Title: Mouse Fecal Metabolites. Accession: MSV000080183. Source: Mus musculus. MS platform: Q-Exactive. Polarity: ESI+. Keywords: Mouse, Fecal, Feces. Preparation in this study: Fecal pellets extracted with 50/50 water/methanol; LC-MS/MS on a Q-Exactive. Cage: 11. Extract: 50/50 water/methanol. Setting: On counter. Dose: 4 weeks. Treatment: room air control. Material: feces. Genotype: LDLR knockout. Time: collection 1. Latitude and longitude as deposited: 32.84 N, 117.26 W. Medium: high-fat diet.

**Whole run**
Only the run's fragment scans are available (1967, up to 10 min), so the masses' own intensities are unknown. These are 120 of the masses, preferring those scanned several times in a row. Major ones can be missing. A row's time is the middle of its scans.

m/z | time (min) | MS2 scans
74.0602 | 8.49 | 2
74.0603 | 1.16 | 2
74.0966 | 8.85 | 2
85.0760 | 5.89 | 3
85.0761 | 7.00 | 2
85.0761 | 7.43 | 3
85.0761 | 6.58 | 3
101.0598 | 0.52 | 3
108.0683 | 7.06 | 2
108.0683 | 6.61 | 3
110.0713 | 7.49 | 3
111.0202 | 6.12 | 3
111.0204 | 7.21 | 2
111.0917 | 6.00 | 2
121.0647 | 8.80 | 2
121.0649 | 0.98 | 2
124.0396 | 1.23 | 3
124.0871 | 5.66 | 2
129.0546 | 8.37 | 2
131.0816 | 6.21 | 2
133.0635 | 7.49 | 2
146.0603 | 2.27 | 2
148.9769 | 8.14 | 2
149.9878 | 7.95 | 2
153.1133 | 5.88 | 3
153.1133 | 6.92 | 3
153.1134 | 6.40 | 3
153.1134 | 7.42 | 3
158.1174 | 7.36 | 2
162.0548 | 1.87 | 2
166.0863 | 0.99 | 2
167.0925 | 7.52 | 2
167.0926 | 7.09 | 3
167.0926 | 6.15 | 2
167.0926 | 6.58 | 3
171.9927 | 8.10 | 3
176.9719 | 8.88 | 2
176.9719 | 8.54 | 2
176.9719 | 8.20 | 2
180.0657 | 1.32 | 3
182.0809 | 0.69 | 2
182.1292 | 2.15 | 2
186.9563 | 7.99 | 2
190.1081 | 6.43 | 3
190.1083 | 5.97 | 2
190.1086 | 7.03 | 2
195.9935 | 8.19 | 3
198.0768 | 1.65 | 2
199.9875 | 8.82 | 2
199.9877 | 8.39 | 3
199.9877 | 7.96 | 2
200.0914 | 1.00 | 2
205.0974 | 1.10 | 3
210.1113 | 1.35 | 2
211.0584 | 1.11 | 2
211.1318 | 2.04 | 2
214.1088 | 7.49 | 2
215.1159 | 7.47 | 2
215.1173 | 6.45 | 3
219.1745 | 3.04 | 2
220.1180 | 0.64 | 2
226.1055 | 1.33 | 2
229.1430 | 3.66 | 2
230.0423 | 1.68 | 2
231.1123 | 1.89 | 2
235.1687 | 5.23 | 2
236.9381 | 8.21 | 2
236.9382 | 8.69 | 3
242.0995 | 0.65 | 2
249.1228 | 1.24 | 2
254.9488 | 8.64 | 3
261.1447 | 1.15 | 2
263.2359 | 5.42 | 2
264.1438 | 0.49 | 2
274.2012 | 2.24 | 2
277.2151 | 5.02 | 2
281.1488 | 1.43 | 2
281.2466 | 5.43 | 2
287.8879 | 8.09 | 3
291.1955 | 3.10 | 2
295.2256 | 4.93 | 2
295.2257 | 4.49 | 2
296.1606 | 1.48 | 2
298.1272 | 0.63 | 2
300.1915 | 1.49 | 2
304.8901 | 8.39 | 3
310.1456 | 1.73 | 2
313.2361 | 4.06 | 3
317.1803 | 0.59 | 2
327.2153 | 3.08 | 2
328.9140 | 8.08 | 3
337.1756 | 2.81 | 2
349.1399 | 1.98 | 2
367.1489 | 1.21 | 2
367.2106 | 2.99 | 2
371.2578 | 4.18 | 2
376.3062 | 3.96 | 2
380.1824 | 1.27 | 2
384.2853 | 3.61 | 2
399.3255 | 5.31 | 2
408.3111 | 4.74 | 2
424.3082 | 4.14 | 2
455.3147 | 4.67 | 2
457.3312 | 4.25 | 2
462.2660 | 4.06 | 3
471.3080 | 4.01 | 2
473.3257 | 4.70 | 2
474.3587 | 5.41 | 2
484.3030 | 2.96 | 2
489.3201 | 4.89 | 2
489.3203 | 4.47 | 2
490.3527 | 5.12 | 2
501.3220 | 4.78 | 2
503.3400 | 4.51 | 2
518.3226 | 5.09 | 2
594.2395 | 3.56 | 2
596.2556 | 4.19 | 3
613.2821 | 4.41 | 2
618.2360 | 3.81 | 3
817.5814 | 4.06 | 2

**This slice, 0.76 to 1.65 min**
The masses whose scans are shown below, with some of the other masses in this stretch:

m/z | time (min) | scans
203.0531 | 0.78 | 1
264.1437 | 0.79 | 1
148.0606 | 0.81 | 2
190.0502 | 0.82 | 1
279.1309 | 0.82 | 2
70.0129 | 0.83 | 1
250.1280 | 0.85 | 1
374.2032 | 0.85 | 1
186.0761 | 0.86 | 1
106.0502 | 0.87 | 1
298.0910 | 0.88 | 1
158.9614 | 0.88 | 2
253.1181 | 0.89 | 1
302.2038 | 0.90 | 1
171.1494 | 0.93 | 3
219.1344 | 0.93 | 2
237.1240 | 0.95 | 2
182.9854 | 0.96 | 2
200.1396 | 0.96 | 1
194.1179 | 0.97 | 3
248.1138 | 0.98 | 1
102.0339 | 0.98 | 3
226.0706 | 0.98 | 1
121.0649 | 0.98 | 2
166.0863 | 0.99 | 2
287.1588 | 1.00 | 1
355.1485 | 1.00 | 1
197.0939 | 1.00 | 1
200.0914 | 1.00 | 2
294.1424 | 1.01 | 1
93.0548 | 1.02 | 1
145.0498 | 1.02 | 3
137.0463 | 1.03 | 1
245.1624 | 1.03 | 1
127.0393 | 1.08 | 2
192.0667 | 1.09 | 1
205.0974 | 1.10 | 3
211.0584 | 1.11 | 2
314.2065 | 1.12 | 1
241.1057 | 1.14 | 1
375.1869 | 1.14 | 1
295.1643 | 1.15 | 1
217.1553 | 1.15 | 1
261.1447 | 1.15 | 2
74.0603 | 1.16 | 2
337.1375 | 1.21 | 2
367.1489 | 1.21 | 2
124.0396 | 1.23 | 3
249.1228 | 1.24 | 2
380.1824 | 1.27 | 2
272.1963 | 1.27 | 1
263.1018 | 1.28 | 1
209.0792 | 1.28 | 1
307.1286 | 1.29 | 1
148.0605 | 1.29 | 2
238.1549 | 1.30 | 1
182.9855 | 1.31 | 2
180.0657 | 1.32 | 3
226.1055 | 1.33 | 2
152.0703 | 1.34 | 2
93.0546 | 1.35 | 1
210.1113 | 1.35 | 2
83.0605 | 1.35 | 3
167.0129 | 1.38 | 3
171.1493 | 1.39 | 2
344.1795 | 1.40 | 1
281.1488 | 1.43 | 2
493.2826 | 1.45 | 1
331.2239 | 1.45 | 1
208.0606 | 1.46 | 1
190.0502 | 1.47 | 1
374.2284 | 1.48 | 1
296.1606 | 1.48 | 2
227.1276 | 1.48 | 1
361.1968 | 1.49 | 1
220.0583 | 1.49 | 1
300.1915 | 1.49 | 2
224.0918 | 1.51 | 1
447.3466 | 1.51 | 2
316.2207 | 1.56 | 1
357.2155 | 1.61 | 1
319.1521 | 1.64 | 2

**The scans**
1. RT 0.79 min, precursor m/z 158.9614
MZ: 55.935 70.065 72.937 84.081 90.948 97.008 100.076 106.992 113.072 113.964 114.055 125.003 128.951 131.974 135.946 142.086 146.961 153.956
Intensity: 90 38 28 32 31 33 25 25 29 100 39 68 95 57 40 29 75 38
Reads as salt cluster ion.

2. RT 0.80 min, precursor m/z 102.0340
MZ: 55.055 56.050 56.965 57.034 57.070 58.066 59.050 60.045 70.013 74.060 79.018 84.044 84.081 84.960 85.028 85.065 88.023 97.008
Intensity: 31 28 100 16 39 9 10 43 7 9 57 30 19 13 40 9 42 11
No confident match or formula.

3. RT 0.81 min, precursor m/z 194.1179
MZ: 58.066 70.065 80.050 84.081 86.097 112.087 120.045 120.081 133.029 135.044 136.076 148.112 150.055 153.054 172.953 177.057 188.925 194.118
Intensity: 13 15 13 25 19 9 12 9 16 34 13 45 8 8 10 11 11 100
C11H16NO2+; most likely C11H15NO2 as [M+H]+. No structure assigned.
Peak assignments: 58.066 C3H8N+ loss of C8H8O2; 70.065 C4H8N+ loss of C7H8O2; 80.050 C5H6N+ loss of C6H10O2; 84.081 C5H10N+ loss of C6H6O2; 86.097 C5H12N+ loss of C6H4O2; 120.045 C7H6NO+ loss of C4H10O; 120.081 C8H10N+ loss of C3H6O2; 135.044 C8H7O2+ loss of C3H9N; 136.076 C8H10NO+ loss of C3H6O; 148.112 C10H14N+ loss of CH2O2; 150.055 C8H8NO2+ loss of C3H8; 194.118 precursor
Candidates for C11H15NO2 [M+H]+, with the chance of each: 2-anilino-3-methylbutanoic acid, CC(C)C(Nc1ccccc1)C(=O)O: 0.07; 2-(ethylamino)-3-phenylpropanoic acid, CCNC(Cc1ccccc1)C(=O)O: 0.03; other: 0.90

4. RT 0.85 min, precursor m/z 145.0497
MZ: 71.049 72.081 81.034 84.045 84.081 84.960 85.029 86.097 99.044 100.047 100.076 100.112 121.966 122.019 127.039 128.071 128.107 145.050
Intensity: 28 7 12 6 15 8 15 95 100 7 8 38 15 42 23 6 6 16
Precursor loses H2O to 127.039, CH2O2 to 99.044, C2H4O2 to 85.029, C2H2O3 to 71.049. Fragments with one fitting formula: 85.029 C4H5O2+, 84.045 C4H6NO+.

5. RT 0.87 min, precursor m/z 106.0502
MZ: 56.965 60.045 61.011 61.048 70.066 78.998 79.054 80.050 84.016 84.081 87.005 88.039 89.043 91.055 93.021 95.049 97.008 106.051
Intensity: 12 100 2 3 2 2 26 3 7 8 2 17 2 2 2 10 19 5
Likely SERINE, NC(CO)C(=O)O (C3H7NO3, [M+H]+). Class: Carboxylic acids and derivatives.
Peak assignments: 60.045 C2H6NO+ loss of CH2O2; 88.039 C3H6NO2+ loss of H2O; 106.051 precursor
Candidates for C3H7NO3 [M+H]+, with the chance of each: SERINE, NC(CO)C(=O)O: 0.82; other: 0.18

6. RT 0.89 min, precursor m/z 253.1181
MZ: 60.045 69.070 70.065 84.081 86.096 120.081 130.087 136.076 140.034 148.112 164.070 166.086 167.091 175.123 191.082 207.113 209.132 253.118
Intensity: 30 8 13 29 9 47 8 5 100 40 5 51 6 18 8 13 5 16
Tentatively Ser-phe, NC(CO)C(=O)NC(Cc1ccccc1)C(=O)O or a related isomer (C12H16N2O4, [M+H]+). Class: Carboxylic acids and derivatives.
Peak assignments: 60.045 C2H6NO+ loss of C10H11NO3; 69.070 C5H9+ loss of C7H8N2O4; 70.065 C4H8N+ loss of C8H9NO4; 84.081 C5H10N+ loss of C7H7NO4; 86.096 C5H12N+ loss of C7H5NO4; 120.081 C8H10N+ loss of C4H7NO4; 130.087 C6H12NO2+ loss of C6H5NO2; 136.076 C8H10NO+ loss of C4H7NO3; 140.034 C6H6NO3+ loss of C6H11NO; 148.112 C10H14N+ loss of C2H3NO4; 164.070 C9H10NO2+ loss of C3H7NO2; 166.086 C9H12NO2+ loss of C3H5NO2; 175.123 C11H15N2+ loss of CH2O4; 191.082 C10H11N2O2+ loss of C2H6O2; 207.113 C11H15N2O2+ loss of CH2O2; 253.118 precursor

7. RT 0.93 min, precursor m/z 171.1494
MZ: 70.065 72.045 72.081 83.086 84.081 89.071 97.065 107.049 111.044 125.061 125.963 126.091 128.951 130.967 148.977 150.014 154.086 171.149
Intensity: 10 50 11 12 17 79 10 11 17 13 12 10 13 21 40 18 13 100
C9H19N2O+; most likely C9H18N2O as [M+H]+. No structure assigned.
Peak assignments: 70.065 C4H8N+ loss of C5H11NO; 72.045 C3H6NO+ loss of C6H13N; 72.081 C4H10N+ loss of C5H9NO; 83.086 C6H11+ loss of C3H8N2O; 84.081 C5H10N+ loss of C4H9NO; 89.071 C3H9N2O+ loss of C6H10; 97.065 C6H9O+ loss of C3H10N2; 126.091 C7H12NO+ loss of C2H7N; 171.149 precursor

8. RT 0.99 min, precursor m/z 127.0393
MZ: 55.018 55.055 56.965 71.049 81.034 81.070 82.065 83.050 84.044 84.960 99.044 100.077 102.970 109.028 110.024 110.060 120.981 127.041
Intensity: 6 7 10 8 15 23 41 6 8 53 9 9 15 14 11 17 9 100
Precursor loses H2O to 109.028, CO to 99.044, CO2 to 83.050, CH2O2 to 81.034. Fragments with one fitting formula: 55.055 C4H7+, 55.018 C3H3O+.

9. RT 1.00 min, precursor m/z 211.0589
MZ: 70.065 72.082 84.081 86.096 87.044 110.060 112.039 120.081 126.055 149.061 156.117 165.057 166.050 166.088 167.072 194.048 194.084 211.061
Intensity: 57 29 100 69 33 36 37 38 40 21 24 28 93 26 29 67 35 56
Fragments with one fitting formula: 87.044 C4H7O2+.

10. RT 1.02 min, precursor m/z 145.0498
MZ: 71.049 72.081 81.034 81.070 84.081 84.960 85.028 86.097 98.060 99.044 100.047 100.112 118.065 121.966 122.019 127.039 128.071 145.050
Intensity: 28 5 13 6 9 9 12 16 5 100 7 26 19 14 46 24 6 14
Precursor loses H2O to 127.039, CH2O2 to 99.044, CH2O2 + H2O to 81.034, C2H2O3 to 71.049. Fragments with one fitting formula: 85.028 C4H5O2+.

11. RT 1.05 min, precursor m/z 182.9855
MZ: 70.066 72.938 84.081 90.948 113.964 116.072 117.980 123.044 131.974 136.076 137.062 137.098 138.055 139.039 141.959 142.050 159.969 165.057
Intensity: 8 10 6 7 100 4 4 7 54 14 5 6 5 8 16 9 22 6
Reads as inorganic or metal-containing ion.

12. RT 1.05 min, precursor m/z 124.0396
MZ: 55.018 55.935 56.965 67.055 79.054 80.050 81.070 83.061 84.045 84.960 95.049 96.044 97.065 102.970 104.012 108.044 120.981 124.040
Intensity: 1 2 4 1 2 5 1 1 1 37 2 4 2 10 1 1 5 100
Precursor loses CO to 96.044, CO2 to 80.050. Fragments with one fitting formula: 80.050 C5H6N+.

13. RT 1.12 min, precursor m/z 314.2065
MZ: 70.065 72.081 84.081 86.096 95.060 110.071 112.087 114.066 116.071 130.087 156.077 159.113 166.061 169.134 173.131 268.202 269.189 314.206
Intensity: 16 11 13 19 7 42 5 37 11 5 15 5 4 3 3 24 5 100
Tentative composition C15H28N3O4+.
Peak assignments: 70.065 C4H8N+; 72.081 C4H10N+; 84.081 C5H10N+; 86.096 C5H12N+; 95.060 C5H7N2+; 110.071 C5H8N3+; 112.087 C5H10N3+; 114.066 C4H8N3O+; 130.087 C6H12NO2+ loss of C9H16N2O2; 156.077 C6H10N3O2+ loss of C9H18O2; 159.113 C7H15N2O2+ loss of C8H13NO2; 166.061 C7H8N3O2+; 169.134 C9H17N2O+ loss of C6H11NO3; 268.202 C14H26N3O2+ loss of CH2O2; 314.206 precursor

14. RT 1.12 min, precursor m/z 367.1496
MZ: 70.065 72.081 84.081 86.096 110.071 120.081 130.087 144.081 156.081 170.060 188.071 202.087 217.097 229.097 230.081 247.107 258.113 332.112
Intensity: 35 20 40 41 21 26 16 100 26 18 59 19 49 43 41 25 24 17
[M+H]+ of C17H22N2O7; best candidate, uncertain: Tryptophan 2-C-mannoside, NC(Cc1c(C2OC(CO)C(O)C(O)C2O)[nH]c2ccccc12)C(=O)O.
Peak assignments: 70.065 C4H8N+; 72.081 C4H10N+; 84.081 C5H10N+; 86.096 C5H12N+; 120.081 C8H10N+; 130.087 C6H12NO2+; 144.081 C10H10N+; 156.081 C11H10N+; 170.060 C11H8NO+ loss of C6H15NO6; 188.071 C11H10NO2+ loss of C6H13NO5; 202.087 C12H12NO2+ loss of C5H11NO5; 217.097 C12H13N2O2+ loss of C5H10O5; 229.097 C13H13N2O2+ loss of C4H10O5; 230.081 C13H12NO3+ loss of C4H11NO4; 247.107 C13H15N2O3+ loss of C4H8O4; 258.113 C15H16NO3+ loss of C2H7NO4; 332.112 C17H18NO6+ loss of H2O + NH3
Candidates for C17H22N2O7 [M+H]+, with the chance of each: Tryptophan 2-C-mannoside, NC(Cc1c(C2OC(CO)C(O)C(O)C2O)[nH]c2ccccc12)C(=O)O: 0.52; 1-beta-D-Glucopyranosyl-L-tryptophan, NC(Cc1cn(C2OC(CO)C(O)C(O)C2O)c2ccccc12)C(=O)O: 0.12; O=C(O)C1Cc2c([nH]c3ccccc23)C(C(O)C(O)C(O)C(O)CO)N1: 0.07; NC(Cc1c[nH]c2ccccc12)C(=O)OC1C(O)OC(CO)C(O)C1O: 0.03; other: 0.26

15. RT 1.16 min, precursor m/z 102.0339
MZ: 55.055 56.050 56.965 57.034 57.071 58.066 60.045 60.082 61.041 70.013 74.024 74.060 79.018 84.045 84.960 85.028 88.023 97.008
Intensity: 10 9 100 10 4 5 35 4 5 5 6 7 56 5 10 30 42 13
Unassigned.

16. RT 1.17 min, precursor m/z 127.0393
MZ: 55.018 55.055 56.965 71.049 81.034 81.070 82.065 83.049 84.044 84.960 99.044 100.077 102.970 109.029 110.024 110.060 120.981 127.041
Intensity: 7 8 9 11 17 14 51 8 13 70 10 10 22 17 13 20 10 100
Precursor loses H2O to 109.029, CO to 99.044, CO2 to 83.049, CH2O2 to 81.034. Fragments with one fitting formula: 55.055 C4H7+, 55.018 C3H3O+.

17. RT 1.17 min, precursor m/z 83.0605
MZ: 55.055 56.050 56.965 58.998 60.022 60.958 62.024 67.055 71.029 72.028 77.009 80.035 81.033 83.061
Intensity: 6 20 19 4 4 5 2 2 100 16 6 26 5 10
Tentative composition C4H7N2+. The call may need more than this one scan. Some main peaks are unassigned, so the spectrum may be mixed.

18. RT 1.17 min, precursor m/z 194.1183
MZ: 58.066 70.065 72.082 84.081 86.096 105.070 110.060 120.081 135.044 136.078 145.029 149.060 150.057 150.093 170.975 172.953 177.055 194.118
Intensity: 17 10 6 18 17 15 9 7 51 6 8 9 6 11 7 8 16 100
Tentative composition C11H16NO2+.
Peak assignments: 58.066 C3H8N+ loss of C8H8O2; 70.065 C4H8N+ loss of C7H8O2; 72.082 C4H10N+ loss of C7H6O2; 84.081 C5H10N+ loss of C6H6O2; 86.096 C5H12N+ loss of C6H4O2; 105.070 C8H9+ loss of C3H7NO2; 110.060 C6H8NO+ loss of C5H8O; 120.081 C8H10N+ loss of C3H6O2; 135.044 C8H7O2+ loss of C3H9N; 149.060 C9H9O2+ loss of C2H7N; 194.118 precursor

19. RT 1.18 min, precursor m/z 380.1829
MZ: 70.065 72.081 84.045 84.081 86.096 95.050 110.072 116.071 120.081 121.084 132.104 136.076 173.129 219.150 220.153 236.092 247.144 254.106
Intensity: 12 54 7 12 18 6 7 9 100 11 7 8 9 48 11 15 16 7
Tentatively Val-Phe-Asp, CC(C)C(N)C(=O)NC(Cc1ccccc1)C(=O)NC(CC(=O)O)C(=O)O or a related isomer (C18H25N3O6, [M+H]+). Class: Polypeptides.
Peak assignments: 70.065 C4H8N+; 72.081 C4H10N+; 84.045 C4H6NO+; 84.081 C5H10N+; 86.096 C5H12N+; 95.050 C6H7O+; 116.071 C5H10NO2+; 120.081 C8H10N+; 136.076 C8H10NO+; 173.129 C8H17N2O2+; 219.150 C13H19N2O+ loss of C5H7NO5; 236.092 C12H14NO4+ loss of C6H12N2O2; 247.144 C14H19N2O2+ loss of C4H7NO4

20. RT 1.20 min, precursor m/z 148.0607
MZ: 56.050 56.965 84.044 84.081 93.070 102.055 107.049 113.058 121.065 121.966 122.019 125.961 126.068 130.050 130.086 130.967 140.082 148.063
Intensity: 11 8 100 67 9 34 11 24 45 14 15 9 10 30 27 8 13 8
[M+H]+ of C5H9NO4; best candidate, uncertain: glutamic acid, NC(CCC(=O)O)C(=O)O.

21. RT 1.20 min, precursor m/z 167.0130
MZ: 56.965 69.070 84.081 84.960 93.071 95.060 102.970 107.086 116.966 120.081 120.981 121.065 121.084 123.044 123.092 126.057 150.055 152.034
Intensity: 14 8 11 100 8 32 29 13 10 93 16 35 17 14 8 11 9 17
Probably not a sample metabolite as such: calcium adduct ion, CaC5H7N2O2+. A better scan would help confirm this.

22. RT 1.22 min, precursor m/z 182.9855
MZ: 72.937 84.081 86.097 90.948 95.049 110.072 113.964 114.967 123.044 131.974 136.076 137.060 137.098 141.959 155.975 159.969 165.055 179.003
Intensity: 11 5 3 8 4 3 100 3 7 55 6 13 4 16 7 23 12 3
Reads as inorganic or metal-containing ion.

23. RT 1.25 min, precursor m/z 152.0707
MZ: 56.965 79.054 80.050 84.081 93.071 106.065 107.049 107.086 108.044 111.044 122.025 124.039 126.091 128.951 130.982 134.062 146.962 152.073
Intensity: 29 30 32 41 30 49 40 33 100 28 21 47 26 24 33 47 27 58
Precursor loses C2H4 to 124.039, CH3NO to 107.049, CH2O2 to 106.065. Formula candidates: C8H10NO2+, score 0.89. Under C8H10NO2+: peaks explained: 124.039 C6H6NO2+, 122.025 C6H4NO2+, 111.044 C6H7O2+, 108.044 C6H6NO+, 107.049 C7H7O+, 106.065 C7H8N+, 93.071 C7H9+, 80.050 C5H6N+, 79.054 C6H7+.

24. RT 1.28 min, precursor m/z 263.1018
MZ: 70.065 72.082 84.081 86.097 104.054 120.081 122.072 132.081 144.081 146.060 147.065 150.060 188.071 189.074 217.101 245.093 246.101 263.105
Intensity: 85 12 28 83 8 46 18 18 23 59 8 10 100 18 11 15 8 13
Formula C13H14N2O4 ([M+H]+), rings plus double bonds: 8. No structure assigned.
Peak assignments: 70.065 C4H8N+ loss of C9H7NO4; 72.082 C4H10N+ loss of C9H5NO4; 84.081 C5H10N+ loss of C8H5NO4; 120.081 C8H10N+ loss of C5H5NO4; 132.081 C9H10N+ loss of C4H5NO4; 144.081 C10H10N+ loss of C3H5NO4; 146.060 C9H8NO+ loss of C4H7NO3; 188.071 C11H10NO2+ loss of C2H5NO2; 245.093 C13H13N2O3+ loss of H2O; 263.105 precursor

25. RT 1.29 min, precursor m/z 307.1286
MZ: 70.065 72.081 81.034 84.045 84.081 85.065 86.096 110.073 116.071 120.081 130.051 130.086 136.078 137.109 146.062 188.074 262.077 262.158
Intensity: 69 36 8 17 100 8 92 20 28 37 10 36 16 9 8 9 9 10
Tentatively CC(O)C(NC(Cc1c[nH]c2ccccc12)C(=O)O)C(=O)O or a related isomer (C15H18N2O5, [M+H]+).
Peak assignments: 70.065 C4H8N+; 72.081 C4H10N+; 81.034 C5H5O+; 84.045 C4H6NO+; 84.081 C5H10N+; 85.065 C5H9O+; 86.096 C5H12N+; 116.071 C5H10NO2+ loss of C10H9NO3; 120.081 C8H10N+ loss of C7H9NO5; 130.051 C5H8NO3+ loss of C10H11NO2; 130.086 C6H12NO2+ loss of C9H7NO3; 137.109 C8H13N2+ loss of C7H6O5
Candidates for C15H18N2O5 [M+H]+, with the chance of each: CC(O)C(NC(Cc1c[nH]c2ccccc12)C(=O)O)C(=O)O: 0.36; other: 0.64

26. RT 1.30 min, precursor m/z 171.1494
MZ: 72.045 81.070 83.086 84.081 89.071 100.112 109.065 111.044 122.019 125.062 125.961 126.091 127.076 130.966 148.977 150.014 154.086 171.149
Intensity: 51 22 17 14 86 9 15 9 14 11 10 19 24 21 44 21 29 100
C9H19N2O+; most likely C9H18N2O as [M+H]+. No structure assigned.
Peak assignments: 72.045 C3H6NO+ loss of C6H13N; 81.070 C6H9+ loss of C3H10N2O; 83.086 C6H11+ loss of C3H8N2O; 84.081 C5H10N+ loss of C4H9NO; 89.071 C3H9N2O+ loss of C6H10; 100.112 C6H14N+ loss of C3H5NO; 126.091 C7H12NO+ loss of C2H7N; 171.149 precursor

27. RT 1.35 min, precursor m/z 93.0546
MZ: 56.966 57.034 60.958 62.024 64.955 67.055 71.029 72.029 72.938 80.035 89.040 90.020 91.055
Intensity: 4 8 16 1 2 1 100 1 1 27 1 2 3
Ion formula C3H9O3+; adduct and structure open. Some main peaks are unassigned, so the spectrum may be mixed.

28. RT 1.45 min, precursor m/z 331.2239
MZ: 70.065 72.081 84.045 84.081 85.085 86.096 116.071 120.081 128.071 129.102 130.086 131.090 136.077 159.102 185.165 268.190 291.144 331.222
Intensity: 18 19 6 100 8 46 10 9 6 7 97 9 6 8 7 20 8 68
C16H31N2O5+; most likely C16H30N2O5 as [M+H]+. No structure assigned. Class: Carboxylic acids and derivatives.
Peak assignments: 70.065 C4H8N+; 72.081 C4H10N+; 84.045 C4H6NO+; 84.081 C5H10N+; 86.096 C5H12N+; 116.071 C5H10NO2+; 120.081 C8H10N+; 128.071 C6H10NO2+; 129.102 C6H13N2O+; 130.086 C6H12NO2+; 159.102 C8H15O3+ loss of C8H16N2O2; 185.165 C10H21N2O+ loss of C6H10O4; 268.190 C15H26NO3+ loss of CH5NO2; 331.222 precursor
Candidates for C16H30N2O5 [M+H]+, with the chance of each: NC(CCCCNC(=O)CCCCCCCCC(=O)O)C(=O)O (in silico): 0.12; NCCCCC(NC(=O)CCCCCCCCC(=O)O)C(=O)O (in silico): 0.07; other: 0.81

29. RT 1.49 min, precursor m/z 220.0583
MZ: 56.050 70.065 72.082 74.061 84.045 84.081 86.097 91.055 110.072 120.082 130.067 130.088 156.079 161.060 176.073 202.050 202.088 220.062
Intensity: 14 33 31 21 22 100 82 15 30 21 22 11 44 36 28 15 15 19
C9H11NNaO4+; most likely C9H11NO4 as [M+Na]+. No structure assigned. Another ion of the same compound would help confirm this.
Peak assignments: 56.050 C3H6N+ loss of C6H5NaO4; 70.065 C4H8N+ loss of C5H3NaO4; 74.061 C3H8NO+ loss of C6H3NaO3; 84.045 C4H6NO+ loss of C5H5NaO3; 84.081 C5H10N+ loss of C4HNaO4; 91.055 C7H7+ loss of C2H4NNaO4

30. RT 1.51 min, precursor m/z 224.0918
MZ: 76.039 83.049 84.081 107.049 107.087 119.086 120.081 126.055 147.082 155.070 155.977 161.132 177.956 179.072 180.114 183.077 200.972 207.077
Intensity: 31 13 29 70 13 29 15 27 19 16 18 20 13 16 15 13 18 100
Tentative composition C11H14NO4+.
Peak assignments: 76.039 C2H6NO2+ loss of C9H8O2; 83.049 C5H7O+ loss of C6H7NO3; 84.081 C5H10N+ loss of C6H4O4; 107.049 C7H7O+ loss of C4H7NO3; 107.087 C8H11+ loss of C3H3NO4; 119.086 C9H11+ loss of C2H3NO4; 120.081 C8H10N+ loss of C3H4O4; 126.055 C6H8NO2+ loss of C5H6O2; 155.070 C8H11O3+ loss of C3H3NO; 179.072 C10H11O3+ loss of CH3NO
Candidates for C11H13NO4 [M+H]+, with the chance of each: 2-[3-(4-hydroxyphenyl)propanoylamino]acetic acid, O=C(O)CNC(=O)CCc1ccc(O)cc1: 0.22; other: 0.78

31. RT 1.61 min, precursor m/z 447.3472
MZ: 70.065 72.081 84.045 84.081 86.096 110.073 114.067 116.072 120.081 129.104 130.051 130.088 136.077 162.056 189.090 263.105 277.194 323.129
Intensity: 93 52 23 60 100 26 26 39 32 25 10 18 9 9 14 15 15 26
Fragments with one fitting formula: 129.104 C6H13N2O+, 120.081 C8H10N+, 116.072 C5H10NO2+, 86.096 C5H12N+, 84.081 C5H10N+, 84.045 C4H6NO+, 72.081 C4H10N+, 70.065 C4H8N+. Often a marker: 120.081 (phenylalanine immonium), 86.096 (leucine or isoleucine immonium), 84.081 (lysine or pipecolate immonium); isomers are possible.

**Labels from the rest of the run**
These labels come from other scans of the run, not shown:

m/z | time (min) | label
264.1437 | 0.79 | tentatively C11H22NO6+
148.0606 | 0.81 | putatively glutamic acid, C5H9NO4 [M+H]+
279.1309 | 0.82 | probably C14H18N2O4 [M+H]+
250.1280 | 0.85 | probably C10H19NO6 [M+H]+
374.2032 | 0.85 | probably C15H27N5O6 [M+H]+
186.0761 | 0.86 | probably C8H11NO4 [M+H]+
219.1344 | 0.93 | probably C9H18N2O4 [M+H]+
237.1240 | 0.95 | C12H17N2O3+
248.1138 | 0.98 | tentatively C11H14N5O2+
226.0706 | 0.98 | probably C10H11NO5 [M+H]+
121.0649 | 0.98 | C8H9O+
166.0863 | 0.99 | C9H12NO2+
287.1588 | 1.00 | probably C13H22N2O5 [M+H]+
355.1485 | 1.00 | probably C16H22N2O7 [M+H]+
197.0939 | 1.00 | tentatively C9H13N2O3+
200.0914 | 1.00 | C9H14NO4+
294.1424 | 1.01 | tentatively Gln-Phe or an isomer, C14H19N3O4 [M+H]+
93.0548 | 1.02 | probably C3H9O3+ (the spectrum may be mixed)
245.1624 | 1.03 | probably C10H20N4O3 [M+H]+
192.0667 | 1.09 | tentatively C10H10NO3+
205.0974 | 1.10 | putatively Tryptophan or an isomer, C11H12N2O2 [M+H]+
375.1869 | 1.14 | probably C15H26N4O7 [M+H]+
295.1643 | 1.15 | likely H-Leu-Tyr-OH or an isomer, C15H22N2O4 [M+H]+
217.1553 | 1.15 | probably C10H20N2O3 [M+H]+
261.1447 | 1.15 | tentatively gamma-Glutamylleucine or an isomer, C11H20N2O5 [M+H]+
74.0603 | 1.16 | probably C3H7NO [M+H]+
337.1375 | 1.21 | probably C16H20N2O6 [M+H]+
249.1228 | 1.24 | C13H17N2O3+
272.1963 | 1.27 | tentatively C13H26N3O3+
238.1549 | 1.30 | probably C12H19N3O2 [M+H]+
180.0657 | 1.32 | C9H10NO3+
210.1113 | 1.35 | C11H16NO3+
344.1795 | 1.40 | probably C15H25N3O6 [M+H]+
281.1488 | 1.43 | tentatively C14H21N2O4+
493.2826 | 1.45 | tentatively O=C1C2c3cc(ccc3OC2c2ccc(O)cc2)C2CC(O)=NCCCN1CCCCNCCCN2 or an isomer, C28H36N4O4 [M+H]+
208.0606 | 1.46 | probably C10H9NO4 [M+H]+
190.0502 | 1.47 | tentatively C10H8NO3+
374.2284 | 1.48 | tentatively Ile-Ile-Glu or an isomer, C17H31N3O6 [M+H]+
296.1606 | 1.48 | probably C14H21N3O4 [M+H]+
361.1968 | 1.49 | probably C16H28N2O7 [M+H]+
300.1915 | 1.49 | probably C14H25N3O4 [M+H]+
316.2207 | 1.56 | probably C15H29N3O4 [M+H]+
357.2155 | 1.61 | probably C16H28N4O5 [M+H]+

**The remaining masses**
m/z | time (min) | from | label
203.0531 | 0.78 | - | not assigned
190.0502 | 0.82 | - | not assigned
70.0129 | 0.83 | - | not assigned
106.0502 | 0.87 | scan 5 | likely SERINE, C3H7NO3 [M+H]+
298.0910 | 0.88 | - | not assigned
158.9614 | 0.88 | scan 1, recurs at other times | probably a salt cluster ion (perhaps background, or a peak's tail)
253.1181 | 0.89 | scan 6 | tentatively Ser-phe or an isomer, C12H16N2O4 [M+H]+
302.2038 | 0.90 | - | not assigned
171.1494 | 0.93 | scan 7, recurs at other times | probably C9H18N2O [M+H]+ (perhaps background, or a peak's tail)
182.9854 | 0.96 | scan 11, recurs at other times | probably an inorganic or metal-containing ion (perhaps background, or a peak's tail)
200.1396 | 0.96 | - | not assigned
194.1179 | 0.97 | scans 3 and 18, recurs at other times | probably C11H15NO2 [M+H]+ (perhaps background, or a peak's tail)
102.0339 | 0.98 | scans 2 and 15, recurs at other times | not assigned (perhaps background, or a peak's tail)
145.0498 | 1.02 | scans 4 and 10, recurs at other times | not assigned (perhaps background, or a peak's tail)
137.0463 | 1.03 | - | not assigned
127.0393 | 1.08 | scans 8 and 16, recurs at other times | not assigned (perhaps background, or a peak's tail)
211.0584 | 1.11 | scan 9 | not assigned
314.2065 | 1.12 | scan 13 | tentatively C15H28N3O4+
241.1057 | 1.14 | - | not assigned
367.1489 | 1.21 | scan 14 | tentatively Tryptophan 2-C-mannoside, C17H22N2O7 [M+H]+
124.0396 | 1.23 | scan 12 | not assigned
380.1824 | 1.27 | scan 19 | tentatively Val-Phe-Asp or an isomer, C18H25N3O6 [M+H]+
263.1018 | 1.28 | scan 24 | probably C13H14N2O4 [M+H]+
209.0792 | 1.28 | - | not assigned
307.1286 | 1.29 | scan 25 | tentatively CC(O)C(NC(Cc1c[nH]c2ccccc12)C(=O)O)C(=O)O or an isomer, C15H18N2O5 [M+H]+
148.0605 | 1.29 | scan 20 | tentatively glutamic acid, C5H9NO4 [M+H]+
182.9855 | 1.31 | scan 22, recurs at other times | probably an inorganic or metal-containing ion (perhaps background, or a peak's tail)
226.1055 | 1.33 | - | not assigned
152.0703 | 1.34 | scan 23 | not assigned
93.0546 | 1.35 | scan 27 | probably C3H9O3+ (the spectrum may be mixed)
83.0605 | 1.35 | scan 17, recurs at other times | tentatively C4H7N2+ (the spectrum may be mixed) (perhaps background, or a peak's tail)
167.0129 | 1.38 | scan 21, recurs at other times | probably a calcium adduct ion (perhaps background, or a peak's tail)
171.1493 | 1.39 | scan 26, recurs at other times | probably C9H18N2O [M+H]+ (perhaps background, or a peak's tail)
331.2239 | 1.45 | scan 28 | probably C16H30N2O5 [M+H]+
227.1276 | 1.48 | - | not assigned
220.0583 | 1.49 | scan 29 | probably C9H11NO4 [M+Na]+
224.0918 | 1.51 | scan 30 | tentatively C11H14NO4+
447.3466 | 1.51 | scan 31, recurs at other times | not assigned (perhaps background, or a peak's tail)
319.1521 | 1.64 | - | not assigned